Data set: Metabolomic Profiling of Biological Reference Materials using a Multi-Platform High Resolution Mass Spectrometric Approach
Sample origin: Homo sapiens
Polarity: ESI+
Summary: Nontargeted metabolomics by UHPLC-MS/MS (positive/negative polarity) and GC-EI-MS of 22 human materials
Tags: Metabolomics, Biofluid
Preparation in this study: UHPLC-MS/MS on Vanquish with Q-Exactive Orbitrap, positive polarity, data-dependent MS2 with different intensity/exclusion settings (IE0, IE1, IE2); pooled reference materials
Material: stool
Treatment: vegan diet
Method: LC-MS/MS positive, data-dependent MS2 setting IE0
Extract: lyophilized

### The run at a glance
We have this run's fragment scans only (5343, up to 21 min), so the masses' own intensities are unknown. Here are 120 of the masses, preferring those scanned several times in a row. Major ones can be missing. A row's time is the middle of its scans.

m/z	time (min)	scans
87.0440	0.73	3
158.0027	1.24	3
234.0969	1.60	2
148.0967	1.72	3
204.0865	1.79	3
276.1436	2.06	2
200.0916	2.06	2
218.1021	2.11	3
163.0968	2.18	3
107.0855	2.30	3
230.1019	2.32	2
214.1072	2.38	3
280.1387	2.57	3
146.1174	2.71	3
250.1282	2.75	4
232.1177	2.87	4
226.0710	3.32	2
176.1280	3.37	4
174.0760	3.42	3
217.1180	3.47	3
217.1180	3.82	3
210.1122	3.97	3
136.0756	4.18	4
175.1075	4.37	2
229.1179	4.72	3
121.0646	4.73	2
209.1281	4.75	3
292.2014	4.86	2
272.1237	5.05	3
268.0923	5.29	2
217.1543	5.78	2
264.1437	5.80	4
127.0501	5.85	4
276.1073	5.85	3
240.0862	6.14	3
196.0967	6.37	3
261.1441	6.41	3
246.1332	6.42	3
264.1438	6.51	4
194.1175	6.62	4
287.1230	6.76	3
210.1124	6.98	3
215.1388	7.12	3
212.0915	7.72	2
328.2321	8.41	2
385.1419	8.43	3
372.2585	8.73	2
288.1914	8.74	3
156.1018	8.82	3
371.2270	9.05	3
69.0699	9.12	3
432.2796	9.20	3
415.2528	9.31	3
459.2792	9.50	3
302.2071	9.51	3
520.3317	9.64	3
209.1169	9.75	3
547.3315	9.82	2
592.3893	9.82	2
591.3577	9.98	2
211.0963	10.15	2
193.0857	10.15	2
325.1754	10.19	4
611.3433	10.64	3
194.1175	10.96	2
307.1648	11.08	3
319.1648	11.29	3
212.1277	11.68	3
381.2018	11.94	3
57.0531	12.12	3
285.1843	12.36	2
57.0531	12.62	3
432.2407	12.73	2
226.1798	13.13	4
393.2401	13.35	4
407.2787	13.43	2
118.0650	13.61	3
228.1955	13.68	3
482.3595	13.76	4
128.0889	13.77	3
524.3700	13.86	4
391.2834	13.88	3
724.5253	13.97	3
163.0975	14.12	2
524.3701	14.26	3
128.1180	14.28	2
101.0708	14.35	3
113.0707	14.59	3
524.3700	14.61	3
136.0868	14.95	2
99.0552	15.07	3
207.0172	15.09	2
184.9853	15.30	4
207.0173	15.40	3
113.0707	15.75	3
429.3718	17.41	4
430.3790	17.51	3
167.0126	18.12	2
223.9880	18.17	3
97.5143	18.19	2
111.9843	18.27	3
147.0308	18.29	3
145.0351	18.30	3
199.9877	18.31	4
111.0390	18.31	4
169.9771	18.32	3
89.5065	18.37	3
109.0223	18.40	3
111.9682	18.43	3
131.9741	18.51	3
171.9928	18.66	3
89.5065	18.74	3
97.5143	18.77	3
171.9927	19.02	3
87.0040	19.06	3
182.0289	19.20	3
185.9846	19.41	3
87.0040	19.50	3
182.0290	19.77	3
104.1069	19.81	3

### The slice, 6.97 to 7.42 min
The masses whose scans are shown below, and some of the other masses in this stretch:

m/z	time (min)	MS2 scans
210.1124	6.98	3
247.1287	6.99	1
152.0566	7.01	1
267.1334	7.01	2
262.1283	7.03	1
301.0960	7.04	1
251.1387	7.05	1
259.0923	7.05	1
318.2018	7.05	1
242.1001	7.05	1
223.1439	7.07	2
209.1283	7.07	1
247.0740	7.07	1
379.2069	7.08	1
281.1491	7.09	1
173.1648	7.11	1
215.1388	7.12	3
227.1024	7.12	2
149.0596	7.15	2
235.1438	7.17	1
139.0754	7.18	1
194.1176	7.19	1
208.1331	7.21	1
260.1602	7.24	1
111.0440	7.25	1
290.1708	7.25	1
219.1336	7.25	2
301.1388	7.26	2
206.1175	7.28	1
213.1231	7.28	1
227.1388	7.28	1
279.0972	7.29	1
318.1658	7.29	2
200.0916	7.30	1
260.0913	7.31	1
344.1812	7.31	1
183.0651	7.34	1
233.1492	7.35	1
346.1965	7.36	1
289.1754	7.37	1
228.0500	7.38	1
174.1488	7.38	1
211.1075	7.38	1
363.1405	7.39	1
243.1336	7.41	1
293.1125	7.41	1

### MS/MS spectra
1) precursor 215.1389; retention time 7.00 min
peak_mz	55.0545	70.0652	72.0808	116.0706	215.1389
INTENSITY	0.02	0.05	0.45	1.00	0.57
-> Likely Valylproline, CC(C)C(N)C(=O)N1CCCC1C(=O)O or a close isomer (C10H18N2O3, [M+H]+). (p = 0.77). Likely class: Carboxylic acids and derivatives.
Peak formulas, by exact mass:
215.1389 C10H19N2O3+ (precursor)
116.0706 C5H10NO2+ (loss of C5H9NO)
72.0808 C4H10N+ (loss of C6H9NO3)
70.0652 C4H8N+ (loss of C6H11NO3)

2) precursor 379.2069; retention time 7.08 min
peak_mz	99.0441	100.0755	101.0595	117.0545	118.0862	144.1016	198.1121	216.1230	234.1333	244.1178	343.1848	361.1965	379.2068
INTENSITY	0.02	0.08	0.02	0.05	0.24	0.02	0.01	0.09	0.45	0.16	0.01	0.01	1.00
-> Likely formula C16H30N2O8 ([M+H]+, ion C16H31N2O8+). (p = 0.86).
Peak formulas, by exact mass:
379.2068 C16H31N2O8+ (precursor)
244.1178 C11H18NO5+ (loss of C5H13NO3)
234.1333 C10H20NO5+ (loss of C6H11NO3)
216.1230 C10H18NO4+ (loss of C6H13NO4)
144.1016 C7H14NO2+
118.0862 C5H12NO2+
117.0545 C5H9O3+
101.0595 C5H9O2+
100.0755 C5H10NO+
99.0441 C5H7O2+

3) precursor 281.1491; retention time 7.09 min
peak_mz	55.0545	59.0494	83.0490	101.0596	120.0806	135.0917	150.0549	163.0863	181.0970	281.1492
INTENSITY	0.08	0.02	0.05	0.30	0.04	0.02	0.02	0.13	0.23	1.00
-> Best ion formula, uncertain: C14H21N2O4+. This ion alone may not settle the call. (p = 0.84).
Peak formulas, by exact mass:
281.1492 C14H21N2O4+ (precursor)
181.0970 C9H13N2O2+ (loss of C5H8O2)
163.0863 C9H11N2O+ (loss of C5H10O3)
150.0549 C8H8NO2+ (loss of C6H13NO2)
135.0917 C8H11N2+ (loss of C6H10O4)
120.0806 C8H10N+ (loss of C6H11NO4)
101.0596 C5H9O2+ (loss of C9H12N2O2)
83.0490 C5H7O+ (loss of C9H14N2O3)
59.0494 C3H7O+
55.0545 C4H7+

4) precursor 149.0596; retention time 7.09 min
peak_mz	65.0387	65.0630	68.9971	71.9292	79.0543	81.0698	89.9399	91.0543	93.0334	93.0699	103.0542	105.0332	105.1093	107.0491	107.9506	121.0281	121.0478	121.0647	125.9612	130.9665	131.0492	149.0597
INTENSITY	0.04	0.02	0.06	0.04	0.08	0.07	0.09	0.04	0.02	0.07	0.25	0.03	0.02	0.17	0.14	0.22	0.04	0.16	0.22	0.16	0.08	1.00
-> Likely formula C9H8O2 ([M+H]+, ion C9H9O2+). (p = 0.84).
Peak formulas, by exact mass:
149.0597 C9H9O2+ (precursor)
131.0492 C9H7O+ (loss of H2O)
121.0647 C8H9O+ (loss of CO)
121.0281 C7H5O2+ (loss of C2H4)
107.0491 C7H7O+ (loss of C2H2O)
105.0332 C7H5O+ (loss of C2H4O)
103.0542 C8H7+ (loss of CH2O2)
93.0699 C7H9+ (loss of C2O2)
93.0334 C6H5O+ (loss of C3H4O)
91.0543 C7H7+ (loss of C2H2O2)
79.0543 C6H7+ (loss of C3H2O2)
68.9971 C3HO2+ (loss of C6H8)
65.0387 C5H5+ (loss of C4H4O2)

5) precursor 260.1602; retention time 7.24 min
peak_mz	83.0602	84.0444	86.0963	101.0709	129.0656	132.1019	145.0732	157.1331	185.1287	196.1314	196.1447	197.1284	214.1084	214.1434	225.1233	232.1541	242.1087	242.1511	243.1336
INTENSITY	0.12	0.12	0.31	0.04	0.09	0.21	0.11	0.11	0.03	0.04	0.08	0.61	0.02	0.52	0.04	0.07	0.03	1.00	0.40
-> Likely formula C11H21N3O4 ([M+H]+, ion C11H22N3O4+). (p = 0.95). Likely class: Carboxylic acids and derivatives.
Peak formulas, by exact mass:
243.1336 C11H19N2O4+ (loss of NH3)
225.1233 C11H17N2O3+ (loss of H2O + NH3)
197.1284 C10H17N2O2+ (loss of CH5NO2)
196.1447 C10H18N3O+ (loss of CH2O2 + H2O)
157.1331 C8H17N2O+ (loss of C3H5NO3)
132.1019 C6H14NO2+ (loss of C5H8N2O2)
129.0656 C5H9N2O2+ (loss of C6H13NO2)
101.0709 C4H9N2O+ (loss of C7H13NO3)
86.0963 C5H12N+ (loss of C6H10N2O4)
84.0444 C4H6NO+ (loss of C7H16N2O3)
83.0602 C4H7N2+ (loss of C7H15NO4)
Ranked candidates for C11H21N3O4 [M+H]+:
Gln-Ile, CCC(C)C(NC(=O)C(N)CCC(N)=O)C(=O)O 10%
Gln-Leu, CC(C)CC(NC(=O)C(N)CCC(N)=O)C(=O)O 6%
something else 84%

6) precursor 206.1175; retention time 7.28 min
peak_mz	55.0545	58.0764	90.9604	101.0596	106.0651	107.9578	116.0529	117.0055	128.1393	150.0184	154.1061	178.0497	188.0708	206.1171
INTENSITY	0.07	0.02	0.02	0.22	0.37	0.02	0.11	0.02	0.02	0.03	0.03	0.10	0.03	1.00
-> Composition C12H16NO2+; not identified further. (p = 0.99).
Peak formulas, by exact mass:
206.1171 C12H16NO2+ (precursor)
106.0651 C7H8N+ (loss of C5H8O2)
101.0596 C5H9O2+ (loss of C7H7N)
55.0545 C4H7+ (loss of C8H9NO2)

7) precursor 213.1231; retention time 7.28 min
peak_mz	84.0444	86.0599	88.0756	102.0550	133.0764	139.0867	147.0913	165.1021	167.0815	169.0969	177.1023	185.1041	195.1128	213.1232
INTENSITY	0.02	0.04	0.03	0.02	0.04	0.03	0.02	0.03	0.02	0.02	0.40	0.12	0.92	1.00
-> Likely formula C10H16N2O3 ([M+H]+, ion C10H17N2O3+). (p = 0.97). Likely class: Diazines.
Peak formulas, by exact mass:
213.1232 C10H17N2O3+ (precursor)
195.1128 C10H15N2O2+ (loss of H2O)
177.1023 C10H13N2O+ (loss of 2 H2O)
133.0764 C8H9N2+
Ranked candidates for C10H16N2O3 [M+H]+:
OCCc1cnc(CCO)c(CCO)n1 (in silico) 15%
CC(O)c1nc(CCO)cnc1CCO (in silico) 3%
something else 82%

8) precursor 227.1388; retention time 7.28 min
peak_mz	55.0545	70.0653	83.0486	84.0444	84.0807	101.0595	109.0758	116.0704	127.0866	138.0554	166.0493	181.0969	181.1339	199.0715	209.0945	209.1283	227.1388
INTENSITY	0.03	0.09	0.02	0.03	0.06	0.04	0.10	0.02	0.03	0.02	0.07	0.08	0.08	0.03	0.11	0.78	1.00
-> Likely formula C11H18N2O3 ([M+H]+, ion C11H19N2O3+). (p = 0.84).
Peak formulas, by exact mass:
227.1388 C11H19N2O3+ (precursor)
209.1283 C11H17N2O2+ (loss of H2O)
181.1339 C10H17N2O+ (loss of CH2O2)
181.0969 C9H13N2O2+ (loss of C2H6O)
127.0866 C6H11N2O+ (loss of C5H8O2)
109.0758 C6H9N2+ (loss of C5H10O3)
101.0595 C5H9O2+ (loss of C6H10N2O)
84.0807 C5H10N+ (loss of C6H9NO3)
70.0653 C4H8N+ (loss of C7H11NO3)

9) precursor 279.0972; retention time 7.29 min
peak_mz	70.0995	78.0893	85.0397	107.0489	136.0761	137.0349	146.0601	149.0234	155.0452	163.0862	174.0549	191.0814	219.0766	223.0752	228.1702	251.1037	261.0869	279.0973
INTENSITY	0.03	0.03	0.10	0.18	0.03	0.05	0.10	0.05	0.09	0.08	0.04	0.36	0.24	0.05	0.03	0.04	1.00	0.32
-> Likely formula C13H14N2O5 ([M+H]+, ion C13H15N2O5+). (p = 0.98). Likely class: Carboxylic acids and derivatives.
Peak formulas, by exact mass:
279.0973 C13H15N2O5+ (precursor)
261.0869 C13H13N2O4+ (loss of H2O)
219.0766 C11H11N2O3+ (loss of C2H4O2)
191.0814 C10H11N2O2+ (loss of C3H4O3)
174.0549 C10H8NO2+ (loss of C3H7NO3)
163.0862 C9H11N2O+ (loss of C4H4O4)
155.0452 C6H7N2O3+ (loss of C7H8O2)
149.0234 C8H5O3+ (loss of C5H10N2O2)
146.0601 C9H8NO+ (loss of C4H7NO4)
137.0349 C6H5N2O2+ (loss of C7H10O3)
107.0489 C7H7O+ (loss of C6H8N2O4)
85.0397 C3H5N2O+ (loss of C10H10O4)
Ranked candidates for C13H14N2O5 [M+H]+:
O=C(O)CC1NC(=O)C(Cc2ccc(O)cc2)NC1=O (in silico) 19%
something else 81%

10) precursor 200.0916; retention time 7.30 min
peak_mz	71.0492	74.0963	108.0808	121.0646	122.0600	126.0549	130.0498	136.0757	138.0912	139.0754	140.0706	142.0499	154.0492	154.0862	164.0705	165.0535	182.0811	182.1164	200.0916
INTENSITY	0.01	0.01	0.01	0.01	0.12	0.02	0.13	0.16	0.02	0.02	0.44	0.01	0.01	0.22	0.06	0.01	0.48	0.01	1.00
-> Composition C9H14NO4+; not identified further. (p = 1.00).
Peak formulas, by exact mass:
200.0916 C9H14NO4+ (precursor)
182.0811 C9H12NO3+ (loss of H2O)
164.0705 C9H10NO2+ (loss of 2 H2O)
154.0862 C8H12NO2+ (loss of CH2O2)
140.0706 C7H10NO2+ (loss of C2H4O2)
139.0754 C8H11O2+ (loss of CH3NO2)
136.0757 C8H10NO+ (loss of CH2O2 + H2O)
130.0498 C5H8NO3+ (loss of C4H6O)
122.0600 C7H8NO+ (loss of C2H6O3)

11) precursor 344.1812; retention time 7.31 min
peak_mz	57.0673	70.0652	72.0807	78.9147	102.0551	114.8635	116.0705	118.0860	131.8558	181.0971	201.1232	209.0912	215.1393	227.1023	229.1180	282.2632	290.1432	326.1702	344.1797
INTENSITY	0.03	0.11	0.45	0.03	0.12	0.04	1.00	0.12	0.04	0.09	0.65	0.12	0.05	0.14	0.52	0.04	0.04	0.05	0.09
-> Likely formula C15H25N3O6 ([M+H]+, ion C15H26N3O6+). (p = 0.98). Likely class: Carboxylic acids and derivatives.
Peak formulas, by exact mass:
344.1797 C15H26N3O6+ (precursor)
326.1702 C15H24N3O5+ (loss of H2O)
229.1180 C10H17N2O4+ (loss of C5H9NO2)
227.1023 C10H15N2O4+ (loss of C5H11NO2)
215.1393 C10H19N2O3+ (loss of C5H7NO3)
209.0912 C10H13N2O3+ (loss of C5H13NO3)
201.1232 C9H17N2O3+ (loss of C6H9NO3)
181.0971 C9H13N2O2+ (loss of C6H13NO4)
118.0860 C5H12NO2+
116.0705 C5H10NO2+
102.0551 C4H8NO2+
72.0807 C4H10N+
70.0652 C4H8N+
Ranked candidates for C15H25N3O6 [M+H]+:
Val-Glu-Pro, CC(C)C(N)C(=O)NC(CCC(=O)O)C(=O)N1CCCC1C(=O)O 38%
Glu-Val-Pro, CC(C)C(NC(=O)C(N)CCC(=O)O)C(=O)N1CCCC1C(=O)O 11%
something else 51%

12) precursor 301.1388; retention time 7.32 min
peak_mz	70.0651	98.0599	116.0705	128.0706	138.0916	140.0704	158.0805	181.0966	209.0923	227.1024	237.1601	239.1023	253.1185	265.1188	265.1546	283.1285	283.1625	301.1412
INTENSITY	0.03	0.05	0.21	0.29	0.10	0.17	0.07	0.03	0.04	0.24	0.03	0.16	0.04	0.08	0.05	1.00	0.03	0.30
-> Likely formula C13H20N2O6 ([M+H]+, ion C13H21N2O6+). (p = 0.75). Likely class: Carboxylic acids and derivatives.
Peak formulas, by exact mass:
301.1412 C13H21N2O6+ (precursor)
283.1285 C13H19N2O5+ (loss of H2O)
265.1188 C13H17N2O4+ (loss of 2 H2O)
239.1023 C11H15N2O4+ (loss of C2H6O2)
227.1024 C10H15N2O4+ (loss of C3H6O2)
158.0805 C7H12NO3+ (loss of C6H9NO3)
140.0704 C7H10NO2+ (loss of C6H11NO4)
138.0916 C8H12NO+ (loss of C5H9NO5)
128.0706 C6H10NO2+ (loss of C7H11NO4)
116.0705 C5H10NO2+ (loss of C8H11NO4)
98.0599 C5H8NO+
Ranked candidates for C13H20N2O6 [M+H]+:
O=C(O)C1CCCN1C(=O)C1CCC(=O)N1CC(O)CO (in silico) 12%
something else 88%

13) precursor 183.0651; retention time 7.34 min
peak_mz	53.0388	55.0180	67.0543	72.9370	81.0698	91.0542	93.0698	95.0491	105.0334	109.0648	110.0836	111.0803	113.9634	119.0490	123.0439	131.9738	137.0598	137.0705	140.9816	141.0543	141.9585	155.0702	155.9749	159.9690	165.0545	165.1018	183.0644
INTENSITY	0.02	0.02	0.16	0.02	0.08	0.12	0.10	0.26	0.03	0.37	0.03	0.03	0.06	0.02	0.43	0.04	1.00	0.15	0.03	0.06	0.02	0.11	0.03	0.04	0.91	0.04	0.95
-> Level 3: related to the [M+H-H2O]+ ion of 3,4-dihydroxyphenylglycol, OCC(O)c1ccc(O)c(O)c1, with +CH2O (+30.0106 Da). That gives C9H11O4+. The link is tentative.
Peak formulas, by exact mass:
183.0644 C9H11O4+ (precursor)
165.0545 C9H9O3+ (loss of H2O)
155.0702 C8H11O3+ (loss of CO)
141.0543 C7H9O3+ (loss of C2H2O)
137.0598 C8H9O2+ (loss of CH2O2)
123.0439 C7H7O2+ (loss of C2H4O2)
111.0803 C7H11O+ (loss of C2O3)
109.0648 C7H9O+ (loss of C2H2O3)
95.0491 C6H7O+ (loss of C3H4O3)
93.0698 C7H9+ (loss of C2H2O4)
81.0698 C6H9+ (loss of C3H2O4)

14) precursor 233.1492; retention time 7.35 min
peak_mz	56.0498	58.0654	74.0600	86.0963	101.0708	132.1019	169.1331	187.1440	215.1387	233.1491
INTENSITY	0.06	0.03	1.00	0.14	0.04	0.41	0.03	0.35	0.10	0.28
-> Likely formula C10H20N2O4 ([M+H]+, ion C10H21N2O4+). (p = 0.99). Likely class: Carboxylic acids and derivatives.
Peak formulas, by exact mass:
233.1491 C10H21N2O4+ (precursor)
215.1387 C10H19N2O3+ (loss of H2O)
187.1440 C9H19N2O2+ (loss of CH2O2)
132.1019 C6H14NO2+ (loss of C4H7NO2)
86.0963 C5H12N+ (loss of C5H9NO4)
74.0600 C3H8NO+ (loss of C7H13NO3)
56.0498 C3H6N+ (loss of C7H15NO4)

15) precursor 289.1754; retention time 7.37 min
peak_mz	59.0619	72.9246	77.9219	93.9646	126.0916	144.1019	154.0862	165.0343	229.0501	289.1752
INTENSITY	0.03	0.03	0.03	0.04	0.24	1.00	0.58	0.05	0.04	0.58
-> Best ion formula, uncertain: C13H25N2O5+. (p = 0.51).
Peak formulas, by exact mass:
289.1752 C13H25N2O5+ (precursor)
154.0862 C8H12NO2+ (loss of C5H13NO3)
144.1019 C7H14NO2+ (loss of C6H11NO3)
126.0916 C7H12NO+ (loss of C6H13NO4)

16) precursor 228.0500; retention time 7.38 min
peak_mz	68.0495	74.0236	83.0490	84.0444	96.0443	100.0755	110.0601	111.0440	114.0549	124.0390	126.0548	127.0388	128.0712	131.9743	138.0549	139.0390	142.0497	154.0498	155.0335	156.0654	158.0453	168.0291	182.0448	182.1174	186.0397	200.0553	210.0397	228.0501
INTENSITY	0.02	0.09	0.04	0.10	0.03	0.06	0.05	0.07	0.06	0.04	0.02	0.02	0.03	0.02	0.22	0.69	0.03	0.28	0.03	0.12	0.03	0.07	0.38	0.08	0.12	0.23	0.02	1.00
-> Composition C9H10NO6+; not identified further. (p = 0.99).
Peak formulas, by exact mass:
228.0501 C9H10NO6+ (precursor)
200.0553 C8H10NO5+ (loss of CO)
186.0397 C7H8NO5+ (loss of C2H2O)
182.0448 C8H8NO4+ (loss of CH2O2)
168.0291 C7H6NO4+ (loss of C2H4O2)
158.0453 C6H8NO4+ (loss of C3H2O2)
156.0654 C7H10NO3+ (loss of C2O3)
155.0335 C7H7O4+ (loss of C2H3NO2)
154.0498 C7H8NO3+ (loss of C2H2O3)
142.0497 C6H8NO3+ (loss of C3H2O3)
139.0390 C7H7O3+ (loss of C2H3NO3)
138.0549 C7H8NO2+ (loss of C2H2O4)
128.0712 C6H10NO2+ (loss of C3O4)
124.0390 C6H6NO2+ (loss of C3H4O4)
114.0549 C5H8NO2+ (loss of C4H2O4)
111.0440 C6H7O2+ (loss of C3H3NO4)
110.0601 C6H8NO+ (loss of C3H2O5)
96.0443 C5H6NO+ (loss of C4H4O5)
84.0444 C4H6NO+ (loss of C5H4O5)
83.0490 C5H7O+ (loss of C4H3NO5)
74.0236 C2H4NO2+ (loss of C7H6O4)

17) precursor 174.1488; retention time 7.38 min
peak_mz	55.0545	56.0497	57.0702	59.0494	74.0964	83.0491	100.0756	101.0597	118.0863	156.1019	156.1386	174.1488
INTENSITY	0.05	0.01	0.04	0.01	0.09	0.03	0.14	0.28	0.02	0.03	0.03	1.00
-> Likely formula C9H19NO2 ([M+H]+, ion C9H20NO2+). (p = 0.98).
Peak formulas, by exact mass:
174.1488 C9H20NO2+ (precursor)
156.1386 C9H18NO+ (loss of H2O)
118.0863 C5H12NO2+ (loss of C4H8)
101.0597 C5H9O2+ (loss of C4H11N)
100.0756 C5H10NO+ (loss of C4H10O)
83.0491 C5H7O+
74.0964 C4H12N+ (loss of C5H8O2)
57.0702 C4H9+ (loss of C5H11NO2)
55.0545 C4H7+ (loss of C5H13NO2)

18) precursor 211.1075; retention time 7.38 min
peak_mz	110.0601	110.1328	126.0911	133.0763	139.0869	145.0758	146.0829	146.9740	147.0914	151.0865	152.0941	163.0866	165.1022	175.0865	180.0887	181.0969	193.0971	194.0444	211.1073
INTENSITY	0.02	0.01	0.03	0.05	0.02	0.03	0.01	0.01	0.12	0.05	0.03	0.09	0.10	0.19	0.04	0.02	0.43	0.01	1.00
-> Likely formula C10H14N2O3 ([M+H]+, ion C10H15N2O3+). (p = 0.91).
Peak formulas, by exact mass:
211.1073 C10H15N2O3+ (precursor)
193.0971 C10H13N2O2+ (loss of H2O)
181.0969 C9H13N2O2+ (loss of CH2O)
175.0865 C10H11N2O+ (loss of 2 H2O)
165.1022 C9H13N2O+ (loss of CH2O2)
163.0866 C9H11N2O+ (loss of CH4O2)
151.0865 C8H11N2O+ (loss of C2H4O2)
147.0914 C9H11N2+ (loss of CH2O2 + H2O)
145.0758 C9H9N2+
133.0763 C8H9N2+ (loss of C2H6O3)
126.0911 C7H12NO+ (loss of C3H3NO2)

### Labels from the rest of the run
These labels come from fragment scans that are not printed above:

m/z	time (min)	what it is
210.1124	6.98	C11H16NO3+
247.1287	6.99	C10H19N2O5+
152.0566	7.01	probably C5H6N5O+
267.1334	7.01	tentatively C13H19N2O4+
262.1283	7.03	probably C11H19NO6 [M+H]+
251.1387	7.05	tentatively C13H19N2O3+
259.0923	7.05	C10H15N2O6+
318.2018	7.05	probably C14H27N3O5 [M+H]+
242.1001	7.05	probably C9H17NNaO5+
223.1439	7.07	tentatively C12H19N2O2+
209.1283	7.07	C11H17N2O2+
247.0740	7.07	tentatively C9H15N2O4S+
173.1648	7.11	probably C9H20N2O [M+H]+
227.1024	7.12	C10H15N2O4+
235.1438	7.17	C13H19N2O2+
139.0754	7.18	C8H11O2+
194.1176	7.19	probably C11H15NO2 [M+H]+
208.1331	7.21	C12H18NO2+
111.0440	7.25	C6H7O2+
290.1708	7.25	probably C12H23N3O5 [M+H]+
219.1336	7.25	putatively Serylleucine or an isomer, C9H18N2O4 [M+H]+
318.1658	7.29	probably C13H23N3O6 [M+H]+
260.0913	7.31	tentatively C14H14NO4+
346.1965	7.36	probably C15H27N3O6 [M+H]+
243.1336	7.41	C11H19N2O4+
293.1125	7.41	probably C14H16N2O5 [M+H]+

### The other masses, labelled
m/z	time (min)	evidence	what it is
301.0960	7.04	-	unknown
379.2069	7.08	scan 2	probably C16H30N2O8 [M+H]+
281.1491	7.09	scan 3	tentatively C14H21N2O4+
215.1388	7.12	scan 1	likely Valylproline or an isomer, C10H18N2O3 [M+H]+
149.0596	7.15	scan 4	probably C9H8O2 [M+H]+
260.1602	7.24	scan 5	probably C11H21N3O4 [M+H]+
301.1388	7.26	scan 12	probably C13H20N2O6 [M+H]+
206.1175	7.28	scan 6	C12H16NO2+
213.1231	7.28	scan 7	probably C10H16N2O3 [M+H]+
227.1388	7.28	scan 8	probably C11H18N2O3 [M+H]+
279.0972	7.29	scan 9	probably C13H14N2O5 [M+H]+
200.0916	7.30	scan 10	C9H14NO4+
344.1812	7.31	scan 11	probably C15H25N3O6 [M+H]+
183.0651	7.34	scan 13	C9H11O4+
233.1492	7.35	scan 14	probably C10H20N2O4 [M+H]+
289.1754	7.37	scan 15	tentatively C13H25N2O5+
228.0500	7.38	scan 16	C9H10NO6+
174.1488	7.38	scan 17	probably C9H19NO2 [M+H]+
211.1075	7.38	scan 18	probably C10H14N2O3 [M+H]+
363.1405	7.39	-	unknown